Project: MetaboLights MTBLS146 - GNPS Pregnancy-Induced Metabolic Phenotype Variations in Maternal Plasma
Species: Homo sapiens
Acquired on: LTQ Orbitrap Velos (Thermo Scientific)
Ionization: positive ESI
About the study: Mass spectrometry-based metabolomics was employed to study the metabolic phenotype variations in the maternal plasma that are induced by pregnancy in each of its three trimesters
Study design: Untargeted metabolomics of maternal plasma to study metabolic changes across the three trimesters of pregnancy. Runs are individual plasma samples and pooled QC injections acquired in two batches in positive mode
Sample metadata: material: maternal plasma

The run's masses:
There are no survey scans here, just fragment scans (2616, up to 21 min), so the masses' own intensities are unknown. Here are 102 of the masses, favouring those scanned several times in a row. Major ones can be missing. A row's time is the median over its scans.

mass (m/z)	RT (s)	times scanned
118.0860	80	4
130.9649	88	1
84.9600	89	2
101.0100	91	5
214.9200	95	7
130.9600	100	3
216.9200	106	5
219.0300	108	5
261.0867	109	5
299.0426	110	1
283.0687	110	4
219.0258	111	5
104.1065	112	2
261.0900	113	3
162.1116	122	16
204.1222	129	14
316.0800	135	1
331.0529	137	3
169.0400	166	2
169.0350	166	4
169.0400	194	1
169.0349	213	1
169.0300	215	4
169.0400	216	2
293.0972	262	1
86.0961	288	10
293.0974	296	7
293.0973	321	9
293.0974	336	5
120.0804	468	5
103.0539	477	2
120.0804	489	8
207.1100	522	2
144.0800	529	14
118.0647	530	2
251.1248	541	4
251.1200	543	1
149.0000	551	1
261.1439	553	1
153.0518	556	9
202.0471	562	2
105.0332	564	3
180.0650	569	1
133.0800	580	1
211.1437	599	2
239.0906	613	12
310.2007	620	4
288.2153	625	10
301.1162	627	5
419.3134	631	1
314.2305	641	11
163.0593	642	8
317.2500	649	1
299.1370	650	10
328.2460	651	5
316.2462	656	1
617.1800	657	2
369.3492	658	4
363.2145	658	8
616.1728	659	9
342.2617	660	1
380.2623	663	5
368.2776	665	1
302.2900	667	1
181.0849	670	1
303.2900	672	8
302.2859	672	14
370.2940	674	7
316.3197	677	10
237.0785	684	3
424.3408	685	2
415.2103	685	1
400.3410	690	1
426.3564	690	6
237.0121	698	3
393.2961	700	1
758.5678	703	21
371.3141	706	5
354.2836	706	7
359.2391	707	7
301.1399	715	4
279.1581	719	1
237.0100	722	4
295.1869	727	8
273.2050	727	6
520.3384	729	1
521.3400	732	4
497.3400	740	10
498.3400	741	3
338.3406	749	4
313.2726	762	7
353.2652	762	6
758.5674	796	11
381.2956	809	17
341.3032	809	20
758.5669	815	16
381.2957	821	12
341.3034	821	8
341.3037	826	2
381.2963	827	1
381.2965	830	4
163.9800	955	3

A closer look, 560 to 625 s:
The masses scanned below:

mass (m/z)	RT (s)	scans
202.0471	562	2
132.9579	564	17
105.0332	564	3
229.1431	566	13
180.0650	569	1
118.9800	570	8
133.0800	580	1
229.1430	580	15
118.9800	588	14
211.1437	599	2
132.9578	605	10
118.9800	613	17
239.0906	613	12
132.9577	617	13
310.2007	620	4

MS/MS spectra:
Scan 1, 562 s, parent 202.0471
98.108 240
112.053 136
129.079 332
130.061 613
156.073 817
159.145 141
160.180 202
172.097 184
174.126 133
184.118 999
Tentative composition C9H9NNaO3+. Another ion of the same compound would help confirm this. Much of the strong signal is not assigned to this ion.

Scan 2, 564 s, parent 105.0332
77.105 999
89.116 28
Tentative composition C7H5O+. A better scan would help confirm this. Much of the strong signal is not assigned to this ion.

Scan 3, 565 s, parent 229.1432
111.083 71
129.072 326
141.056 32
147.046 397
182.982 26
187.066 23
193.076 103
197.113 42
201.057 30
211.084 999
The ion is C12H21O4+. A better scan would help confirm this. Much of the strong signal is not assigned to this ion.

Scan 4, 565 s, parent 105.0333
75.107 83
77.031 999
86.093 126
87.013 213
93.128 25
Tentative composition C7H5O+. A better scan would help confirm this. Much of the strong signal is not assigned to this ion.

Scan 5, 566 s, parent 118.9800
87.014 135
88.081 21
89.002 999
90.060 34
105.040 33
Likely inorganic or metal-containing ion. A better scan would help confirm this.

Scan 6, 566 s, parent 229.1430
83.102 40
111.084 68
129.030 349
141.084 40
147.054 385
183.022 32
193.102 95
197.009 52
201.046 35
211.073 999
Tentative composition C12H21O4+. A better scan would help confirm this. Much of the strong signal is not assigned to this ion.

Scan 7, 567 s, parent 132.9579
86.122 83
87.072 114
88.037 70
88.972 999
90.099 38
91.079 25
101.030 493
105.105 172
Likely inorganic or metal-containing ion. A better scan would help confirm this.

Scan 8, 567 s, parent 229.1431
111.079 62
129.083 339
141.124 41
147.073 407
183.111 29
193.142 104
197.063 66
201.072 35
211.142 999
Tentative composition C12H21O4+. A better scan would help confirm this. Much of the strong signal is not assigned to this ion.

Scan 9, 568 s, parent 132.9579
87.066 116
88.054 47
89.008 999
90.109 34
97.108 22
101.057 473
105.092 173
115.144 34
Likely inorganic or metal-containing ion. A better scan would help confirm this.

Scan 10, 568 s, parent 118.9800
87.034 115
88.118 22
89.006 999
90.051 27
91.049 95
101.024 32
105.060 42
Likely inorganic or metal-containing ion. A better scan would help confirm this.

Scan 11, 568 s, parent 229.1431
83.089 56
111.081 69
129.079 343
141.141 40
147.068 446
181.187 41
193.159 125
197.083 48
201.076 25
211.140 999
The ion is C12H21O4+. A better scan would help confirm this. Much of the strong signal is not assigned to this ion.

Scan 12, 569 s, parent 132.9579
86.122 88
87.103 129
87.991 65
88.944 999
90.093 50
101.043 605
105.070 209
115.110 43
Likely inorganic or metal-containing ion. A better scan would help confirm this.

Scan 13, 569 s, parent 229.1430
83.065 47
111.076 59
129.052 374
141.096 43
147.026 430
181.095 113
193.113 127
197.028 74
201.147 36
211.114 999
Tentative composition C12H21O4+. A better scan would help confirm this. Much of the strong signal is not assigned to this ion.

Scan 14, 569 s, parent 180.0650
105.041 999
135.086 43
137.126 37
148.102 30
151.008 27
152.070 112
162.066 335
[M+H]+ of C9H9NO3; best candidate, uncertain: Hippuric acid, O=C(O)CNC(=O)c1ccccc1. A better scan would help confirm this.
Fragment ions: 152.070: C8H10NO2+ loss of CO
Possible structures for C9H9NO3 [M+H]+ (probability): Hippuric acid, O=C(O)CNC(=O)c1ccccc1: 0.70; other: 0.30

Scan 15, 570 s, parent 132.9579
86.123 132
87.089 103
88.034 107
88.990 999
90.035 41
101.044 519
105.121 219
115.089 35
Likely inorganic or metal-containing ion. A better scan would help confirm this.

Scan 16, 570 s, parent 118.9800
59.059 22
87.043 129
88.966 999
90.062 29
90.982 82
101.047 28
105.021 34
Likely inorganic or metal-containing ion. A better scan would help confirm this.

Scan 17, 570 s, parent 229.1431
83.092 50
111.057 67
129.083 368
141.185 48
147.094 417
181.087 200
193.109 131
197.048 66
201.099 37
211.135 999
Tentative composition C12H21O4+. A better scan would help confirm this.
Fragment ions: 211.135: C12H19O3+ loss of H2O; 181.087: C10H13O3+

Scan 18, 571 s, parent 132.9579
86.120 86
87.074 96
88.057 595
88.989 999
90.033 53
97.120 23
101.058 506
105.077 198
Likely inorganic or metal-containing ion. A better scan would help confirm this.

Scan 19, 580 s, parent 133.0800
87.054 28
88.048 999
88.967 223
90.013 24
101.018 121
Tentative composition C5H13N2S+. A better scan would help confirm this. Much of the strong signal is not assigned to this ion.

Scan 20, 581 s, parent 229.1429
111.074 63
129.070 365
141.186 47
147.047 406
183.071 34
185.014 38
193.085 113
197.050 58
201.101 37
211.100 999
Tentative composition C12H21O4+. A better scan would help confirm this. Much of the strong signal is not assigned to this ion.

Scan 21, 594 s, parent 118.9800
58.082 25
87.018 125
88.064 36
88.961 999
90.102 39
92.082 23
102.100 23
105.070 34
Likely inorganic or metal-containing ion. A better scan would help confirm this.

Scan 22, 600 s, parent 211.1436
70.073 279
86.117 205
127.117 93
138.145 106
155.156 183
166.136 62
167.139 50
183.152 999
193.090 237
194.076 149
Tentative composition C11H19N2O2+. A better scan would help confirm this. Much of the strong signal is not assigned to this ion.

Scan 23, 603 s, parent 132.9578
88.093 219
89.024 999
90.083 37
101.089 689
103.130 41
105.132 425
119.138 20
Likely inorganic or metal-containing ion. A better scan would help confirm this.

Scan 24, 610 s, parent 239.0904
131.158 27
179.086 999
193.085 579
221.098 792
Tentative composition C12H15O5+. A better scan would help confirm this. Much of the strong signal is not assigned to this ion.

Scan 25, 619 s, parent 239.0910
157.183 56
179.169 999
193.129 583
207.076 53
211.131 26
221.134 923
Tentative composition C12H15O5+. A better scan would help confirm this. Much of the strong signal is not assigned to this ion.

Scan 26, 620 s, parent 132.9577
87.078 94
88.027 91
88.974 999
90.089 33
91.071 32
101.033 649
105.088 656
Likely inorganic or metal-containing ion. A better scan would help confirm this.

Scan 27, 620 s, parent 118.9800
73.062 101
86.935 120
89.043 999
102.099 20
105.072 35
Likely inorganic or metal-containing ion. A better scan would help confirm this.

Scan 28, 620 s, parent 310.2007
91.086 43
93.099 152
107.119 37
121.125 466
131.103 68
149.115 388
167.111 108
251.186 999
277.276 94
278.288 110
The ion is C15H29NNaO4+. Another ion of the same compound would help confirm this. Much of the strong signal is not assigned to this ion.

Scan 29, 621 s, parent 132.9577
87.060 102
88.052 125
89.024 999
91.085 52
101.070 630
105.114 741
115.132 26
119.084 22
Likely inorganic or metal-containing ion. A better scan would help confirm this.

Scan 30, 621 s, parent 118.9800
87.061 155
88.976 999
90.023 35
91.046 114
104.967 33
Likely inorganic or metal-containing ion. A better scan would help confirm this.

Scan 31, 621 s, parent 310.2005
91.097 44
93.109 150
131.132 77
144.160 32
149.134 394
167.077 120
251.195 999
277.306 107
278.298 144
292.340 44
Tentative composition C15H29NNaO4+. Another ion of the same compound would help confirm this. Much of the strong signal is not assigned to this ion.

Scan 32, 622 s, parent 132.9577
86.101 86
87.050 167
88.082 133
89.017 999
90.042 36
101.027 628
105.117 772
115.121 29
Likely inorganic or metal-containing ion. A better scan would help confirm this.

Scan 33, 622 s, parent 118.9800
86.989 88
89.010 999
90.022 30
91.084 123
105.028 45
Likely inorganic or metal-containing ion. A better scan would help confirm this.

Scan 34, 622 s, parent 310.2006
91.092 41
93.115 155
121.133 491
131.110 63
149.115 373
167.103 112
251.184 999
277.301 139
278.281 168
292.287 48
Tentative composition C15H29NNaO4+. Another ion of the same compound would help confirm this. Much of the strong signal is not assigned to this ion.

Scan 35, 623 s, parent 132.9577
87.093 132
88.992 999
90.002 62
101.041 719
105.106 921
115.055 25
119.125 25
Likely inorganic or metal-containing ion. A better scan would help confirm this.

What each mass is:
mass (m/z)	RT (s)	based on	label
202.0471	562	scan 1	tentatively C9H9NNaO3+ (the spectrum may be mixed)
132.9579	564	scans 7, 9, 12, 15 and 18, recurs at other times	probably an inorganic or metal-containing ion (perhaps background, or a peak's tail)
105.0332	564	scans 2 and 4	tentatively C7H5O+ (the spectrum may be mixed)
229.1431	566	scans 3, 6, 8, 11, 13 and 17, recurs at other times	probably C12H21O4+ (the spectrum may be mixed) (perhaps background, or a peak's tail)
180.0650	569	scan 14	tentatively Hippuric acid, C9H9NO3 [M+H]+
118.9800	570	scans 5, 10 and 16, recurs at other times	probably an inorganic or metal-containing ion (perhaps background, or a peak's tail)
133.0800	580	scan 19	tentatively C5H13N2S+ (the spectrum may be mixed)
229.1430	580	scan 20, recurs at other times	tentatively C12H21O4+ (the spectrum may be mixed) (perhaps background, or a peak's tail)
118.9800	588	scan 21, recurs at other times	probably an inorganic or metal-containing ion (perhaps background, or a peak's tail)
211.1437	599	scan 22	tentatively C11H19N2O2+ (the spectrum may be mixed)
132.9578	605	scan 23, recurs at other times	probably an inorganic or metal-containing ion (perhaps background, or a peak's tail)
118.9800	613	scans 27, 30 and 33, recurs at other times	probably an inorganic or metal-containing ion (perhaps background, or a peak's tail)
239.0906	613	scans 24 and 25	tentatively C12H15O5+ (the spectrum may be mixed)
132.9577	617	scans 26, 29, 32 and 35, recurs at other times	probably an inorganic or metal-containing ion (perhaps background, or a peak's tail)
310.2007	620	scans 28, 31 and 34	probably C15H29NNaO4+ (the spectrum may be mixed)